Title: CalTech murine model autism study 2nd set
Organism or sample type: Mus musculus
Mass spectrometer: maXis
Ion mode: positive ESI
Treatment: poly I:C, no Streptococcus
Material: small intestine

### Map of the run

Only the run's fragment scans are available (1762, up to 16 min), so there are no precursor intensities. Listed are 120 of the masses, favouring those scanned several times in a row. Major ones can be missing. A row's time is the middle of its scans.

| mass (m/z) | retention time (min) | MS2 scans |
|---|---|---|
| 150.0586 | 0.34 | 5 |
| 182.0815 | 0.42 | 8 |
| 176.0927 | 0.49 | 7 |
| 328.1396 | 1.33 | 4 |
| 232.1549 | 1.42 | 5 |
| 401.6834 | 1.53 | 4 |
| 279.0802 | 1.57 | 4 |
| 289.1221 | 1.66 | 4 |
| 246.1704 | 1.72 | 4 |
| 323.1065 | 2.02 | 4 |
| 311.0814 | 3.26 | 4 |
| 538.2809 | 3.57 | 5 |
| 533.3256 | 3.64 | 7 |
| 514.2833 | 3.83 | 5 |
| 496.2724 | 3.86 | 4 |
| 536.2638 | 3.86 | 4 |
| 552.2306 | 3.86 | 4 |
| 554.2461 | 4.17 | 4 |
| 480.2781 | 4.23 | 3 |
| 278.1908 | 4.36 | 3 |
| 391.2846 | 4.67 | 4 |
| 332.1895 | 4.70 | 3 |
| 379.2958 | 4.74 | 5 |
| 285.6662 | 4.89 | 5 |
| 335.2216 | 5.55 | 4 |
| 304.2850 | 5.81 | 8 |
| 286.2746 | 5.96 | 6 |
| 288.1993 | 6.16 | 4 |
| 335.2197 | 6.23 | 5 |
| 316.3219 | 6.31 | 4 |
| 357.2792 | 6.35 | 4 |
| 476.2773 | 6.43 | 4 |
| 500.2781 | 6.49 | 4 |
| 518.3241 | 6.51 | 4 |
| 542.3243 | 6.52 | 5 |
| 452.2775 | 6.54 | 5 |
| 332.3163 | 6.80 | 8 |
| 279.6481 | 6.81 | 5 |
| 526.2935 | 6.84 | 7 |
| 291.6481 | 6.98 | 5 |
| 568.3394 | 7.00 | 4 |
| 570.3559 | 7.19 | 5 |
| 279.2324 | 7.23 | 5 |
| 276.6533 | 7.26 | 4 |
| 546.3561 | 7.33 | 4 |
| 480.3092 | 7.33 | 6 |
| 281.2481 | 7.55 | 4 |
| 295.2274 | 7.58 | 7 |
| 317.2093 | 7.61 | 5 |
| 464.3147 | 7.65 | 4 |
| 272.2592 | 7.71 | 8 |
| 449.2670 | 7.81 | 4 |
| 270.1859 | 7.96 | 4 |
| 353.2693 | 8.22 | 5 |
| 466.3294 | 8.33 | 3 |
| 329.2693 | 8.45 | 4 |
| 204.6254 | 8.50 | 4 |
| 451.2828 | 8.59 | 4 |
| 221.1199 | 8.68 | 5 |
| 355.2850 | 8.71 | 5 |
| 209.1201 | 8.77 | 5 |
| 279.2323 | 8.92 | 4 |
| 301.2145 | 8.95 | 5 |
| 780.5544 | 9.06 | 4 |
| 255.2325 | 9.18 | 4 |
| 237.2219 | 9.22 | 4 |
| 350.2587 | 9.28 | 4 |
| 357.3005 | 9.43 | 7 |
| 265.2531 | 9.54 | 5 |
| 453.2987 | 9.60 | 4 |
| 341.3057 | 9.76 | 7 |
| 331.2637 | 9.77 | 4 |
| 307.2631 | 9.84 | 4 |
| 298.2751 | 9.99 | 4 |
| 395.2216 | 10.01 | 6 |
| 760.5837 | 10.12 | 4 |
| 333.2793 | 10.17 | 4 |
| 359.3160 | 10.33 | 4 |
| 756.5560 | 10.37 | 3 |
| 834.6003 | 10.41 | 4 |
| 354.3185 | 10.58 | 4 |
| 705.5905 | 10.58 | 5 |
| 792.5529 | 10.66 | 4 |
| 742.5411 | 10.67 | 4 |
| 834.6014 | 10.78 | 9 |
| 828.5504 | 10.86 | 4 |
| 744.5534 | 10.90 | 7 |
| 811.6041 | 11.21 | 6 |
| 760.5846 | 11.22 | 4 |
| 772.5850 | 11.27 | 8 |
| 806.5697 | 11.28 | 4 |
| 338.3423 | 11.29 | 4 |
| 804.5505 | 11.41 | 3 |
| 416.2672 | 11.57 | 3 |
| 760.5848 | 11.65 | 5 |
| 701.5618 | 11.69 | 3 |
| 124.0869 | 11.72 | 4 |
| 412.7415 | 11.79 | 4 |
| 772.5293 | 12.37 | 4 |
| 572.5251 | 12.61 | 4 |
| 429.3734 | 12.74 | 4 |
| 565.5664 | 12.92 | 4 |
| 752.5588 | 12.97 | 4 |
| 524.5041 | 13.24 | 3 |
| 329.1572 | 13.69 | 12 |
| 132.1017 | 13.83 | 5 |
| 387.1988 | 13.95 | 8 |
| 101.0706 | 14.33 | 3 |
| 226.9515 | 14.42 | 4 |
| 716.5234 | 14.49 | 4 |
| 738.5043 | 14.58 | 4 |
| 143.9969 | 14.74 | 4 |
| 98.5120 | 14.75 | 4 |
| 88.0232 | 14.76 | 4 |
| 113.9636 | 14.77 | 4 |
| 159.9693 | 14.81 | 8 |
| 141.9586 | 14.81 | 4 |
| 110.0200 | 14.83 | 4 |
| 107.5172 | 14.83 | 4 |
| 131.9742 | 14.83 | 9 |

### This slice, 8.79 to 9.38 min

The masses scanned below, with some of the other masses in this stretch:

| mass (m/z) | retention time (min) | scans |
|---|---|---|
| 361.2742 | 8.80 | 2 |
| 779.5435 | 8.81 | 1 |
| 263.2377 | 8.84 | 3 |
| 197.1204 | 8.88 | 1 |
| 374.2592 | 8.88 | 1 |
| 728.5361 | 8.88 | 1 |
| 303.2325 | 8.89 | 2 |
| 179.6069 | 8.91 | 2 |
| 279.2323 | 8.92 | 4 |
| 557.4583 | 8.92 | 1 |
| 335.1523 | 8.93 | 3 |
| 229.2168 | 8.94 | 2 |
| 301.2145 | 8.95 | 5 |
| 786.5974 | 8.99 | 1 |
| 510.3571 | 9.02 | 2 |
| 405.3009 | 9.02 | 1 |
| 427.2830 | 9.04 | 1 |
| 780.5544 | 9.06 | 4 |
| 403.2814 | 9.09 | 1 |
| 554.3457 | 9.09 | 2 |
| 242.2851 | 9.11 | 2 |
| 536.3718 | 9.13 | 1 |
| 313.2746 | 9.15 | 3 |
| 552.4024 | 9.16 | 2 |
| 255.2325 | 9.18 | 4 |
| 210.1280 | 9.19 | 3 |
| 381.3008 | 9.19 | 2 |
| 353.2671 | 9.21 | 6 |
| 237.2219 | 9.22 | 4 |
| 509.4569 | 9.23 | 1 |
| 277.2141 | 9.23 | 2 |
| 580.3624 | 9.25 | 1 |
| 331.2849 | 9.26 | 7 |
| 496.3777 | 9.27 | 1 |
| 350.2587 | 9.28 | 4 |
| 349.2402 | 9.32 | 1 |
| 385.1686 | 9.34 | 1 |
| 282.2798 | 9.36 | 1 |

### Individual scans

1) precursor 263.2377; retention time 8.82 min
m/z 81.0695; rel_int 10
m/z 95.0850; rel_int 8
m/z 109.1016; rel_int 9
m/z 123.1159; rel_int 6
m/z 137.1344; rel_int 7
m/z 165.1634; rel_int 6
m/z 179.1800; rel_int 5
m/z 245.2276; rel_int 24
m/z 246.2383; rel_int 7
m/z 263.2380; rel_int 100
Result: The ion is C18H31O+. This scan alone may not settle the call.

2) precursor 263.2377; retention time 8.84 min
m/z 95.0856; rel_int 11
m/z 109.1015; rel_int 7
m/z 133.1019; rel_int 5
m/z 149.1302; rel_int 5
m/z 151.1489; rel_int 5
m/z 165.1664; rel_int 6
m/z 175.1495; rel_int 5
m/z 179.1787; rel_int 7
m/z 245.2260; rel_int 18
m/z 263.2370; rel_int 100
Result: The ion is C18H31O+. Estimated probability 1.00. Class: Fatty Acyls. Possibly formed in the source.
Fragment ions:
m/z 95.0856 C7H11+
m/z 109.1015 C8H13+
m/z 133.1019 C10H13+
m/z 151.1489 C11H19+
m/z 179.1787 C13H23+ (C5H8O lost)
m/z 245.2260 C18H29+ (H2O lost)
m/z 263.2370 C18H31O+ precursor

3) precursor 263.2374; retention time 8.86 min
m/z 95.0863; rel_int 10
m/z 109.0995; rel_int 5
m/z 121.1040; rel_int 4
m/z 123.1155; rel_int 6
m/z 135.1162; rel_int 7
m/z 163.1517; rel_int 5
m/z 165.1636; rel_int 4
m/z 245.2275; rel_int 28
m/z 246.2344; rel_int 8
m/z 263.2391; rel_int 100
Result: Neutral losses: H2O to 245.2275. Low-mass fragments fit 165.1636 C12H21+.

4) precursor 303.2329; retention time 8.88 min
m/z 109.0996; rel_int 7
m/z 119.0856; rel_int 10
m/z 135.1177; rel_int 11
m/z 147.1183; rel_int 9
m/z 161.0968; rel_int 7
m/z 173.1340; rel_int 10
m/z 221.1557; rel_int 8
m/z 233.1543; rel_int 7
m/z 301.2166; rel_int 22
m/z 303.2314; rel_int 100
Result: The ion is C20H31O2+.

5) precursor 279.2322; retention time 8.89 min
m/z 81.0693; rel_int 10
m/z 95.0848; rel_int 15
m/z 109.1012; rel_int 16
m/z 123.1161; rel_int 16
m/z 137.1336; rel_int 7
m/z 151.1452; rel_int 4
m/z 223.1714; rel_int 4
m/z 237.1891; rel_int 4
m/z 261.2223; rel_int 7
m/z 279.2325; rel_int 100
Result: The ion is C18H31O2+. Estimated probability 1.00. Class: Fatty Acyls.
Fragment ions:
m/z 81.0693 C6H9+
m/z 95.0848 C7H11+
m/z 109.1012 C8H13+
m/z 123.1161 C9H15+
m/z 261.2223 C18H29O+ (H2O lost)
m/z 279.2325 C18H31O2+ precursor

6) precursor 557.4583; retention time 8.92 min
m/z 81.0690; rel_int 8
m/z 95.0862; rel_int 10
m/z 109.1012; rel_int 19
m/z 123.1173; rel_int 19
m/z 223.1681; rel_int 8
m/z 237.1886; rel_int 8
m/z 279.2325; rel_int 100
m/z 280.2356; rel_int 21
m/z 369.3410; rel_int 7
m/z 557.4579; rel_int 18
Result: Tentative composition C36H61O4+. Another ion of the same compound would help confirm this. Estimated probability 0.61.
Fragment ions:
m/z 81.0690 C6H9+
m/z 95.0862 C7H11+
m/z 109.1012 C8H13+
m/z 123.1173 C9H15+
m/z 279.2325 C18H31O2+
m/z 557.4579 C36H61O4+ precursor

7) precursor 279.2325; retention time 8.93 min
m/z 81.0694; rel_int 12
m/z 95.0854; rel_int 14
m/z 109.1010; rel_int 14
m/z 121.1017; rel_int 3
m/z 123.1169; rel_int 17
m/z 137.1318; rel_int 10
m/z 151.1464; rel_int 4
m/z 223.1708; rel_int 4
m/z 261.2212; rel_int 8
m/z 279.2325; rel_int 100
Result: Probably FA 18:3, C18H30O2, as [M+H]+. Estimated probability 0.80.
Fragment ions:
m/z 81.0694 C6H9+
m/z 95.0854 C7H11+
m/z 109.1010 C8H13+
m/z 121.1017 C9H13+
m/z 123.1169 C9H15+
m/z 137.1318 C10H17+
m/z 261.2212 C18H29O+ (H2O lost)
m/z 279.2325 C18H31O2+ precursor

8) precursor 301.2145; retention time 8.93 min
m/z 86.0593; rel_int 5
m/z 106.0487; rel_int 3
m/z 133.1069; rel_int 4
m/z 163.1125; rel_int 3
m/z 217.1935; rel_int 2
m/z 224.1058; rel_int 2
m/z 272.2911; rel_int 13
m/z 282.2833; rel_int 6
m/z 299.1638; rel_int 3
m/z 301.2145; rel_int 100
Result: Appears at about the same time as scan 7, and the two masses fit one molecule, C18H30O2, as [M+H]+ there and [M+Na]+ here. The ion is then C18H30NaO2+.

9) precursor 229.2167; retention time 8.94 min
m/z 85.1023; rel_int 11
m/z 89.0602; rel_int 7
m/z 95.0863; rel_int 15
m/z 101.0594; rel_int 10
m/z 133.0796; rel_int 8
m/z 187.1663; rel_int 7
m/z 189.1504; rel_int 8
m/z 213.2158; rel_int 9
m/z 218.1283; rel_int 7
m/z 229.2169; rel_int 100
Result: C14H29O2+; most likely C14H28O2 as [M+H]+. No structure assigned.

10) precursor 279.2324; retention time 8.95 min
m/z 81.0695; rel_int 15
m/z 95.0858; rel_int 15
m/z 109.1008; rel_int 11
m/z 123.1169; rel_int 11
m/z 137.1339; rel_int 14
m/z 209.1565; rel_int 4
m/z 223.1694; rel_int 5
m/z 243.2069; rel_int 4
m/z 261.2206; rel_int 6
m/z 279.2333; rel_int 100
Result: Probably FA 18:3, C18H30O2, as [M+H]+. Estimated probability 0.78.
Fragment ions:
m/z 81.0695 C6H9+
m/z 95.0858 C7H11+
m/z 109.1008 C8H13+
m/z 123.1169 C9H15+
m/z 223.1694 C14H23O2+ (C4H8 lost)
m/z 261.2206 C18H29O+ (H2O lost)
m/z 279.2333 C18H31O2+ precursor

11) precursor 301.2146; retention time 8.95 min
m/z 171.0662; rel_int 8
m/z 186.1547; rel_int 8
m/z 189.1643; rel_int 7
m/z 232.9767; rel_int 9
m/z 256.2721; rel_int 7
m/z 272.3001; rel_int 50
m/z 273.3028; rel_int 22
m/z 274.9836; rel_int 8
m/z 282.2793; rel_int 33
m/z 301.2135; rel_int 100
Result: Appears at about the same time as scan 7, and the two masses fit one molecule, C18H30O2, as [M+H]+ there and [M+Na]+ here. So this ion is probably C18H30NaO2+.

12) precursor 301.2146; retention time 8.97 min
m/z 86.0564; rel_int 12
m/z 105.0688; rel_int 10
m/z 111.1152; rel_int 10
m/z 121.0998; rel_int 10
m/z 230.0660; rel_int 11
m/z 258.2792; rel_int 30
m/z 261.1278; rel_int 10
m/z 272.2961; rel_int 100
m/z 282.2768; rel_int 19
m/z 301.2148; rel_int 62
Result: Elutes with scan 7, and the two masses fit one molecule, C18H30O2, as [M+H]+ there and [M+Na]+ here. That would make the ion C18H30NaO2+.

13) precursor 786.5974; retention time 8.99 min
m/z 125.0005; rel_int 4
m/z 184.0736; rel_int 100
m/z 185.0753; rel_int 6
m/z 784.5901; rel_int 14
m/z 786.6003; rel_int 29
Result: The ion is C44H85NO8P+. Estimated probability 1.00. Class: Glycerophospholipids.
Fragment ions:
m/z 125.0005 C2H6O4P+
m/z 184.0736 C5H15NO4P+
m/z 786.6003 C44H85NO8P+ precursor

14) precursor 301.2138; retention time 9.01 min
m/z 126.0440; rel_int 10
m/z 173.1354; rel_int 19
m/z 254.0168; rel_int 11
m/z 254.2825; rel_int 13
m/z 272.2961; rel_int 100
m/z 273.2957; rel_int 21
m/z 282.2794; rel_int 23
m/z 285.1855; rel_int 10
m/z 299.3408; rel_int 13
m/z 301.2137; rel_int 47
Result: Comes out with scan 7, and the two masses fit one molecule, C18H30O2, as [M+H]+ there and [M+Na]+ here. That would make the ion C18H30NaO2+.

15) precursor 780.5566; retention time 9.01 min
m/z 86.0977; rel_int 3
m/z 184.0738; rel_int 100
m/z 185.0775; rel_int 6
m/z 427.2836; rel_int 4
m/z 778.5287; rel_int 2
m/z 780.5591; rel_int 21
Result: Fragments are those of a phosphatidylcholine. Mass fits PC 36:5, C44H78NO8P, as [M+H]+. Only the total of carbons and double bonds is known.
Fragment ions:
m/z 184.0738 C5H15NO4P+
m/z 780.5591 C44H79NO8P+ precursor

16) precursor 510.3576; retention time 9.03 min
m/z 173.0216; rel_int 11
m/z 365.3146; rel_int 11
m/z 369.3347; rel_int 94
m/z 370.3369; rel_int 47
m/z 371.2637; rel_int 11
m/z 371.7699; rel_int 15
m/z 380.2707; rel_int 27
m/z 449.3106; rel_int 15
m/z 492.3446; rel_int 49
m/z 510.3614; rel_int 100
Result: The ion is best explained as C25H53NO7P+.
Fragment ions:
m/z 173.0216 C3H10O6P+
m/z 492.3446 C25H51NO6P+ (H2O lost)
m/z 510.3614 C25H53NO7P+ precursor

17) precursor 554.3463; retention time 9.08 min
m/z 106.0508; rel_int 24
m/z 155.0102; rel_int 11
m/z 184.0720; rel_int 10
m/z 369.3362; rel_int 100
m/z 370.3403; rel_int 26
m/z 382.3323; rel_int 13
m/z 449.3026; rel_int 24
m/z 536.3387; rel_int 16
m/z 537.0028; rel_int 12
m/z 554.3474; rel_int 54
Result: Tentatively the lipid LPS 20:0 (C26H52NO9P, [M+H]+). This scan alone may not settle the call. Estimated probability 0.58.
Fragment ions:
m/z 106.0508 C3H8NO3+
m/z 155.0102 C3H8O5P+
m/z 369.3362 C23H45O3+
m/z 382.3323 C23H44NO3+
m/z 449.3026 C23H46O6P+
m/z 554.3474 C26H53NO9P+ precursor

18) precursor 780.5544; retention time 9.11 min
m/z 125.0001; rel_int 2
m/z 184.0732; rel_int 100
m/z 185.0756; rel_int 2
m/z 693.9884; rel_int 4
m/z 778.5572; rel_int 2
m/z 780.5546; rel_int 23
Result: PC 36:5, C44H78NO8P, [M+H]+; phosphatidylcholine by its class-specific fragments.
Fragment ions:
m/z 184.0732 C5H15NO4P+
m/z 780.5546 C44H79NO8P+ precursor

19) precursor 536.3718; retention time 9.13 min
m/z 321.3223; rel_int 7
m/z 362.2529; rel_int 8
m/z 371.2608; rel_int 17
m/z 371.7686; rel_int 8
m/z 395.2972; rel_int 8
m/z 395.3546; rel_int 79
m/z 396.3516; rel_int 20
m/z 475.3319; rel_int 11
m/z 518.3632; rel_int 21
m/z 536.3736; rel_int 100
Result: Fragments are those of a lysophosphatidylethanolamine. Mass fits LPE 22:1, C27H54NO7P, as [M+H]+. The chain is known only by its carbons and double bonds.

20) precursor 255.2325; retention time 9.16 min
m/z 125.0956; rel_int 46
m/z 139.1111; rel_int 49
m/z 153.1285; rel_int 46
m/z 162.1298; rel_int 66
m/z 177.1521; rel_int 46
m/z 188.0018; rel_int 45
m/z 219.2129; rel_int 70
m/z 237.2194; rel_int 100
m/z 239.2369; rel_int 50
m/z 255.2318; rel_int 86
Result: The ion is C16H31O2+.

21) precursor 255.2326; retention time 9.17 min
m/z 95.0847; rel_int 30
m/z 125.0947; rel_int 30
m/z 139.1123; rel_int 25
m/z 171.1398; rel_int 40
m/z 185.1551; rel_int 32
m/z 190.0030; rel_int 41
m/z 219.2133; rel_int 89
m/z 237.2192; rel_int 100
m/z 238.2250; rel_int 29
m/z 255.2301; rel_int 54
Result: The ion is C16H31O2+.

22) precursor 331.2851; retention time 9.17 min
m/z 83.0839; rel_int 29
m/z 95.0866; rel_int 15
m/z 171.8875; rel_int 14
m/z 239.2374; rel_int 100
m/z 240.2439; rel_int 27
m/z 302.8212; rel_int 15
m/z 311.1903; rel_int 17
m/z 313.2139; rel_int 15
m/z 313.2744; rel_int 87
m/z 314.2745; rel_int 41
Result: Tentatively the lipid MG 16:0 (C19H38O4, [M+H]+). Estimated probability 0.57.
Fragment ions:
m/z 239.2374 C16H31O+ (C3H8O3 lost)
m/z 313.2744 C19H37O3+ (H2O lost)

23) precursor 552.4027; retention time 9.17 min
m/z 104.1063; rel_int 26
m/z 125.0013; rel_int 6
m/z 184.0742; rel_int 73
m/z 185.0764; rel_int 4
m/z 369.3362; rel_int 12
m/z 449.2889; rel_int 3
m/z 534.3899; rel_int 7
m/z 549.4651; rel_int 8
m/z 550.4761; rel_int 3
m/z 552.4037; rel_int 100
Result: LPC 20:0, C28H58NO7P, [M+H]+; lysophosphatidylcholine by its class-specific fragments.
Fragment ions:
m/z 104.1063 C5H14NO+
m/z 184.0742 C5H15NO4P+
m/z 369.3362 C23H45O3+
m/z 552.4037 C28H59NO7P+ precursor

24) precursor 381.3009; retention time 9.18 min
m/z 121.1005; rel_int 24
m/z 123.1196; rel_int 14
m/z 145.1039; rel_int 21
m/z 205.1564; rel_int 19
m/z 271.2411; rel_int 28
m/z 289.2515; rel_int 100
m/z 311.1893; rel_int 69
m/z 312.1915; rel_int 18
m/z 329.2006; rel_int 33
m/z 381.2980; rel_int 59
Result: Tentative composition C23H41O4+.

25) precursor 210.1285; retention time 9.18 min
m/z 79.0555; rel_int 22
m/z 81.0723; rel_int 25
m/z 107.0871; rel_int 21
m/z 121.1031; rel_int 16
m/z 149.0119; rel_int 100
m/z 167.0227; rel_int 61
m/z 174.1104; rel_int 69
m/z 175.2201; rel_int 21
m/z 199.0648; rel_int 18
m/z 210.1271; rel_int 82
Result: No annotation.

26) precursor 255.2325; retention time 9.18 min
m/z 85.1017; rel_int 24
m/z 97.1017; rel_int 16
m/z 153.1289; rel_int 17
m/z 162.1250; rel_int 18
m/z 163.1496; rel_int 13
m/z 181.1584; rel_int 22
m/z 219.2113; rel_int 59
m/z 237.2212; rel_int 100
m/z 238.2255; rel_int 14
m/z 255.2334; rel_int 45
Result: The ion is C16H31O2+. Estimated probability 1.00.
Fragment ions:
m/z 85.1017 C6H13+
m/z 97.1017 C7H13+
m/z 181.1584 C12H21O+ (C4H10O lost)
m/z 219.2113 C16H27+ (2 H2O lost)
m/z 237.2212 C16H29O+ (H2O lost)
m/z 255.2334 C16H31O2+ precursor

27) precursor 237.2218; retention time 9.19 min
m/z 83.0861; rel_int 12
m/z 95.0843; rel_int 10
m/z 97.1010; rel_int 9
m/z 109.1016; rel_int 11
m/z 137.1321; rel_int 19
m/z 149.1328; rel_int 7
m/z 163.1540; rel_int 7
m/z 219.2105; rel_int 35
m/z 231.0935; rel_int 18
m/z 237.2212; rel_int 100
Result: C16H29O+; most likely C16H28O as [M+H]+. No structure assigned. Estimated probability 0.81.
Fragment ions:
m/z 83.0861 C6H11+
m/z 97.1010 C7H13+
m/z 109.1016 C8H13+
m/z 137.1321 C10H17+
m/z 149.1328 C11H17+ (C5H12O lost)
m/z 219.2105 C16H27+ (H2O lost)
m/z 237.2212 C16H29O+ precursor
Chance of each structure for C16H28O [M+H]+:
Isobornyl cyclohexanol, CC1C2CC(CC2C2CCCC(O)C2)C1(C)C 0.22
none of these 0.78

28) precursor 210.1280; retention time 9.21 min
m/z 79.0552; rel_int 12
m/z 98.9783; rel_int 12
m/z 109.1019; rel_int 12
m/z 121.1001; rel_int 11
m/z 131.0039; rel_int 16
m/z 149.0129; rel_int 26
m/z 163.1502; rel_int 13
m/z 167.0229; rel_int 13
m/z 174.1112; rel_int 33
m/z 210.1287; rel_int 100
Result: No annotation.

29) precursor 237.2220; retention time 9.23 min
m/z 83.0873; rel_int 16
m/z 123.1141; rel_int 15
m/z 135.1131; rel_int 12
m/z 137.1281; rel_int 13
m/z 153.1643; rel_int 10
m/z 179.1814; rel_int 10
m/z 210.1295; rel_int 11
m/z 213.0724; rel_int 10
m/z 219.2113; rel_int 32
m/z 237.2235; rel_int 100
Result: Neutral losses: H2O to 219.2113. Low-mass fragments fit 153.1643 C11H21+.

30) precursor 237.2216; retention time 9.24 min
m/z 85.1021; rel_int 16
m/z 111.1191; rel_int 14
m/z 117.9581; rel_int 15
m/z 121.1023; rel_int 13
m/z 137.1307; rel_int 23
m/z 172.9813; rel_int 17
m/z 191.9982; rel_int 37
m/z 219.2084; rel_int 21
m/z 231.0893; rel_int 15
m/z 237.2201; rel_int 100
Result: C16H29O+; most likely C16H28O as [M+H]+. No structure assigned.

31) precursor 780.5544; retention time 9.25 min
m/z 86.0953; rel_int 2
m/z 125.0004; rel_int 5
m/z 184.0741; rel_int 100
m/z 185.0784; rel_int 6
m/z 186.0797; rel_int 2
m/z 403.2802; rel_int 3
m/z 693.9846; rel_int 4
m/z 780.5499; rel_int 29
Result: phosphatidylcholine; PC 36:5; C44H78NO8P; [M+H]+.
Fragment ions:
m/z 125.0004 C2H6O4P+
m/z 184.0741 C5H15NO4P+
m/z 780.5499 C44H79NO8P+ precursor

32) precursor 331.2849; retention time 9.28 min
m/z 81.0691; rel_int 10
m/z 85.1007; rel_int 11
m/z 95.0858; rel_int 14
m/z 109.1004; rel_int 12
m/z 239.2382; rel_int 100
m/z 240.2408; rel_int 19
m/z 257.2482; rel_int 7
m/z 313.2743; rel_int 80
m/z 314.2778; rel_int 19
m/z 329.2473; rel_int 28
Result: The ion is C19H39O4+.

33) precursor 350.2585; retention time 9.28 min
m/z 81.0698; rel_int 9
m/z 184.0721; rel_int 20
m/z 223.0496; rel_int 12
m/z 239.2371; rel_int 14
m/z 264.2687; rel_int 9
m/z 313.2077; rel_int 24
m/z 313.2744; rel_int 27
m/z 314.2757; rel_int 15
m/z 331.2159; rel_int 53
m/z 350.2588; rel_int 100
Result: Low-mass fragments fit 81.0698 C6H9+.

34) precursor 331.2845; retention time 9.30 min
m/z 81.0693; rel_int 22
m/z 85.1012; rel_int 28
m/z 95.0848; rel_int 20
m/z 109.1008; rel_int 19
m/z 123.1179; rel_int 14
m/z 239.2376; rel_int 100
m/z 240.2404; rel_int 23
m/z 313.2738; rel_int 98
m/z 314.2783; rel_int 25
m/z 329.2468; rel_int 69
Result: Tentatively the lipid MG 16:0 (C19H38O4, [M+H]+). Estimated probability 0.66.
Fragment ions:
m/z 81.0693 C6H9+
m/z 85.1012 C6H13+
m/z 95.0848 C7H11+
m/z 109.1008 C8H13+
m/z 123.1179 C9H15+
m/z 239.2376 C16H31O+ (C3H8O3 lost)
m/z 313.2738 C19H37O3+ (H2O lost)

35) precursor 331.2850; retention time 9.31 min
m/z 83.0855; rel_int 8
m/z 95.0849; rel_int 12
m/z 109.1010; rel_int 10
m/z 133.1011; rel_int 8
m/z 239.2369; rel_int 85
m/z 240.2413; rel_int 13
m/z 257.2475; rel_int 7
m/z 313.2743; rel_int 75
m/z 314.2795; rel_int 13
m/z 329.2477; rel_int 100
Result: The ion is C19H39O4+. Estimated probability 1.00. Class: Glycerolipids.
Fragment ions:
m/z 83.0855 C6H11+
m/z 95.0849 C7H11+
m/z 109.1010 C8H13+
m/z 133.1011 C10H13+
m/z 239.2369 C16H31O+ (C3H8O3 lost)
m/z 257.2475 C16H33O2+ (C3H6O2 lost)
m/z 313.2743 C19H37O3+ (H2O lost)

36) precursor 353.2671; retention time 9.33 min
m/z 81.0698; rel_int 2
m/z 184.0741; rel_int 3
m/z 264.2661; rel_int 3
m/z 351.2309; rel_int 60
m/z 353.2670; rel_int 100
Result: Comes out with scan 22, and the two masses fit one molecule, C19H38O4, as [M+H]+ there and [M+Na]+ here. That would make the ion C19H38NaO4+.

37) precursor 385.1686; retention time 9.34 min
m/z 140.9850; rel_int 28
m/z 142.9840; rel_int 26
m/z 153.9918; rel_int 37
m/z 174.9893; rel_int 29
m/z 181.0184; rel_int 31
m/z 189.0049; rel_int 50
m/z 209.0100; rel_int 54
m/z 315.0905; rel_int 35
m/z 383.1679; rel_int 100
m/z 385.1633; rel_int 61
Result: No confident match or formula.

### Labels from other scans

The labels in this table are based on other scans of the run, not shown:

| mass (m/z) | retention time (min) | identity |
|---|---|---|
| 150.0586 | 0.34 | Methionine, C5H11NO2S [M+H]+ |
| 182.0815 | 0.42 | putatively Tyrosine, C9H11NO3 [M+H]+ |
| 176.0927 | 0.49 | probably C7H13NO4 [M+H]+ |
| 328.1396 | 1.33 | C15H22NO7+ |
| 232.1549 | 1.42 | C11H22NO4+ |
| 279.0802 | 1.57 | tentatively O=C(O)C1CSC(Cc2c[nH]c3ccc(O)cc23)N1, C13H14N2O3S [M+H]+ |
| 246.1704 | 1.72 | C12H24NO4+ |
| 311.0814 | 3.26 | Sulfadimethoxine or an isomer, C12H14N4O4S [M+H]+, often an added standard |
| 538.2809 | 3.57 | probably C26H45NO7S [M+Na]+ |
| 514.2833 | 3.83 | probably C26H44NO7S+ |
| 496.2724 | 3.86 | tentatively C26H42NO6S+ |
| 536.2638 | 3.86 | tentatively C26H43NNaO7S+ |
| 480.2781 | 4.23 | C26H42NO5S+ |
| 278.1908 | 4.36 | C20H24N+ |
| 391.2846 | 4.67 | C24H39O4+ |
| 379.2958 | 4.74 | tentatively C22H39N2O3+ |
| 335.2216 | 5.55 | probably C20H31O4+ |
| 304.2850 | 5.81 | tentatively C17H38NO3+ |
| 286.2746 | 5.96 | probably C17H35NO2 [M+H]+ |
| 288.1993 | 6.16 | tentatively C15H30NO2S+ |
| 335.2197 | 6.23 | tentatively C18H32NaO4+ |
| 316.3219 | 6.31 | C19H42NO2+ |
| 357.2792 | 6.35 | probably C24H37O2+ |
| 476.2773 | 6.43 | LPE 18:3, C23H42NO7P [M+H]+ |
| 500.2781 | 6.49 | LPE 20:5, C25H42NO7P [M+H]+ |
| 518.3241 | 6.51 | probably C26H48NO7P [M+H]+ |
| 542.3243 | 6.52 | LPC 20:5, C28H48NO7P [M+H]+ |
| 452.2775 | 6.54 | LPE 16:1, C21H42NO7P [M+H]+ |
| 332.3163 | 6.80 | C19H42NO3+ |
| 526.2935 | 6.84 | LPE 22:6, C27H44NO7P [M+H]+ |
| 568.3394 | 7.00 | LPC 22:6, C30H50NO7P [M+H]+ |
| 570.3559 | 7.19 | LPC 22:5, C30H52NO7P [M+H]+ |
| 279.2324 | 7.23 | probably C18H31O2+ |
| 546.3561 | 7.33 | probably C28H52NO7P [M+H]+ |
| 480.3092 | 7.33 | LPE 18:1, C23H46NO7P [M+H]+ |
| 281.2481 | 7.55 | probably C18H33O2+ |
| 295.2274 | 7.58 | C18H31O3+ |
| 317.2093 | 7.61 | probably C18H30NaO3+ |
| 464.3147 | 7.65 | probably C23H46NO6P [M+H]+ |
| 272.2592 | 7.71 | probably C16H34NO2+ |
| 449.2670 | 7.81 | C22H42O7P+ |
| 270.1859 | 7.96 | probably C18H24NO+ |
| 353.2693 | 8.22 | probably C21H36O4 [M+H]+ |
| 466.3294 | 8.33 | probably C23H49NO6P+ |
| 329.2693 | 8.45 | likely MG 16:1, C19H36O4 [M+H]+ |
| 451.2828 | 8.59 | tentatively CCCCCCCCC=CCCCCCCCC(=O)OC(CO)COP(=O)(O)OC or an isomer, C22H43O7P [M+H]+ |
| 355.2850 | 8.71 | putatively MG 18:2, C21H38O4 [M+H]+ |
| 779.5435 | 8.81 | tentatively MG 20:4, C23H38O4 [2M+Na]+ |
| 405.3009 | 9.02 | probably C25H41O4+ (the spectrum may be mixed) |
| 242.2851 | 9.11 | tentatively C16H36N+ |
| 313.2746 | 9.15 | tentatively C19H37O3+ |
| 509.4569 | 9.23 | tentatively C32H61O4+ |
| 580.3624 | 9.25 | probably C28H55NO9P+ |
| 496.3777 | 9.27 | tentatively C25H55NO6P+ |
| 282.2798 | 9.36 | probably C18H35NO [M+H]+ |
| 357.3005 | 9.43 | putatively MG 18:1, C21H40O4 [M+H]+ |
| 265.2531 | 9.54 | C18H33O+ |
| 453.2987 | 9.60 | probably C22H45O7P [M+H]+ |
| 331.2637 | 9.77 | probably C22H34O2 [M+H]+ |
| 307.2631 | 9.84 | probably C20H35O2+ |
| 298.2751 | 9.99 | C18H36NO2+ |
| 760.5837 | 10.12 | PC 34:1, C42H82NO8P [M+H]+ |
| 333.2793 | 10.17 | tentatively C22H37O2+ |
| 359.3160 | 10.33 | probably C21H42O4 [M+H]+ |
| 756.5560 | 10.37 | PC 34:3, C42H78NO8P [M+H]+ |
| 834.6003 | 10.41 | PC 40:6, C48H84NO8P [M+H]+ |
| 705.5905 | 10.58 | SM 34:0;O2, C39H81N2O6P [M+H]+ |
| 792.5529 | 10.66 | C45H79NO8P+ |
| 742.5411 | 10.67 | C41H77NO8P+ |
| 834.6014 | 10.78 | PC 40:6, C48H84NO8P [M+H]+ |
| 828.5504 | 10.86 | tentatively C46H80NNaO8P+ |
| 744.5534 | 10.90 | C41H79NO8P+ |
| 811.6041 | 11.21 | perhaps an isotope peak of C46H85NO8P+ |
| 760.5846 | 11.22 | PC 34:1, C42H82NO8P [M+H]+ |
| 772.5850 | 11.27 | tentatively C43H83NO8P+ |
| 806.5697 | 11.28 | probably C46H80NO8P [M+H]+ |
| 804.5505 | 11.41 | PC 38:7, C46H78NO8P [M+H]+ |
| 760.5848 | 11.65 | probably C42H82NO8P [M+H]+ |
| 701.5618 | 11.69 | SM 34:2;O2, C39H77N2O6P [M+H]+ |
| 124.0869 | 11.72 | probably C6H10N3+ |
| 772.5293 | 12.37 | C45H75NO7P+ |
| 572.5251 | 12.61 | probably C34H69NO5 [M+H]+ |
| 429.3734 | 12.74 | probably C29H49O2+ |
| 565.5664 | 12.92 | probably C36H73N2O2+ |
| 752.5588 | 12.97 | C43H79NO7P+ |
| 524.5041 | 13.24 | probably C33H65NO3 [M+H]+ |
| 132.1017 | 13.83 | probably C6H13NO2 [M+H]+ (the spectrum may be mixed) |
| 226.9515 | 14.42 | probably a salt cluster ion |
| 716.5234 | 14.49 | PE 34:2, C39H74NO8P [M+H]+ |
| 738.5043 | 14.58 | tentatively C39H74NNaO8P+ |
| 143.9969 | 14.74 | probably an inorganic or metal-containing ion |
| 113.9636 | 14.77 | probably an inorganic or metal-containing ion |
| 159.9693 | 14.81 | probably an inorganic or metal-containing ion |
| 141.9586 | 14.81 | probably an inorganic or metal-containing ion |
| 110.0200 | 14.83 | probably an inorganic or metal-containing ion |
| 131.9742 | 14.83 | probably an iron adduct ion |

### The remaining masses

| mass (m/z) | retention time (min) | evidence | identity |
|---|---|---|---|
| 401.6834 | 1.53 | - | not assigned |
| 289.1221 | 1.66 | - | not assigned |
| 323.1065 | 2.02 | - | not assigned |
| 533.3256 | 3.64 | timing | probably [M+NH4]+ of the molecule that gives 538.2809 (C26H45NO7S) |
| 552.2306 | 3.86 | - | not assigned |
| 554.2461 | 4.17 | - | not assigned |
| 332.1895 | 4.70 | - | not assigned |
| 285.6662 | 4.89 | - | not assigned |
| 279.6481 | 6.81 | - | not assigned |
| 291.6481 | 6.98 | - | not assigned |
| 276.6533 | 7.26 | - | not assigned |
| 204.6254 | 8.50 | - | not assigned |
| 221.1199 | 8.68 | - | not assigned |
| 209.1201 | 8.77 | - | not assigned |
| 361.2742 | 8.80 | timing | probably [M+H-H2O]+ of the molecule that gives 779.5435 (tentatively MG 20:4) |
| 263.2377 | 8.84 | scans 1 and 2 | probably C18H31O+ |
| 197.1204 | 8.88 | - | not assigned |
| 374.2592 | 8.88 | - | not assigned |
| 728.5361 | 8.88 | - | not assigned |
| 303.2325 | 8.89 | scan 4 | probably C20H31O2+ |
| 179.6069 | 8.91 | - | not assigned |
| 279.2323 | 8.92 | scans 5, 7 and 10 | likely FA 18:3, C18H30O2 [M+H]+ |
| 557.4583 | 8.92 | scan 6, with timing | probably [2M+H]+ of the molecule that gives 279.2323 (likely FA 18:3) |
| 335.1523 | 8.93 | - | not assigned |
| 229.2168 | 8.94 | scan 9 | probably C14H28O2 [M+H]+ |
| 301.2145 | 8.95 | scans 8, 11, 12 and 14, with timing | probably [M+Na]+ of the molecule that gives 279.2323 (likely FA 18:3) |
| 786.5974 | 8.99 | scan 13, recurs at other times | C44H85NO8P+ (perhaps background, or a peak's tail) |
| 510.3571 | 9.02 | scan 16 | C25H53NO7P+ |
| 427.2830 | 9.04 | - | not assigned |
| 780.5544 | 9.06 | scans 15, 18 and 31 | PC 36:5, C44H78NO8P [M+H]+ |
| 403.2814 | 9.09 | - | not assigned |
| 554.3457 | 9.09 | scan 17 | tentatively LPS 20:0, C26H52NO9P [M+H]+ |
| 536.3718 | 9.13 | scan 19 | LPE 22:1, C27H54NO7P [M+H]+ |
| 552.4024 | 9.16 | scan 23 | LPC 20:0, C28H58NO7P [M+H]+ |
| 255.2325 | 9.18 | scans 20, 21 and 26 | probably C16H31O2+ |
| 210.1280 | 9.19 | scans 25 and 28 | not assigned |
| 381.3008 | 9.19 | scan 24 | tentatively C23H41O4+ |
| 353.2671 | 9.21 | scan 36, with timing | probably [M+Na]+ of the molecule that gives 331.2849 (tentatively MG 16:0) |
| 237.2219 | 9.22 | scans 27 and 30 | probably C16H28O [M+H]+ |
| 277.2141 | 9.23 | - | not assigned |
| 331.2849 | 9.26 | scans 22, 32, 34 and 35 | tentatively MG 16:0, C19H38O4 [M+H]+ |
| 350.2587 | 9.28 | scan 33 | not assigned |
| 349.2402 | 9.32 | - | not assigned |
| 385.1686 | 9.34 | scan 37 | not assigned |
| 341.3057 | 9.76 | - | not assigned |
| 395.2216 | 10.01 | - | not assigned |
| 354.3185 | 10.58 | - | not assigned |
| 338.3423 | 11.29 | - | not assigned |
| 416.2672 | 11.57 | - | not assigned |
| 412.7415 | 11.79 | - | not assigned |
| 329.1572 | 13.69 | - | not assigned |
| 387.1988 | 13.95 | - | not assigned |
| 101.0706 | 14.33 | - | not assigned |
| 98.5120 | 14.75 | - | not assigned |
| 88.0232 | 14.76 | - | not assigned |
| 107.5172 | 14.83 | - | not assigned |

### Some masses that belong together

- At 3.57 min, 2 masses probably come from one molecule, C26H45NO7S: 538.2809 [M+Na]+ and 533.3256 [M+NH4]+.
- At 8.81 min, 2 masses probably come from one molecule, tentatively MG 20:4 (C23H38O4): 779.5435 [2M+Na]+ and 361.2742 [M+H-H2O]+.
- At 8.92 min, 3 masses probably come from one molecule, likely FA 18:3 (C18H30O2): 279.2323 [M+H]+, 301.2145 [M+Na]+ and 557.4583 [2M+H]+.
- At 9.26 min, 2 masses probably come from one molecule, tentatively MG 16:0 (C19H38O4): 331.2849 [M+H]+ and 353.2671 [M+Na]+.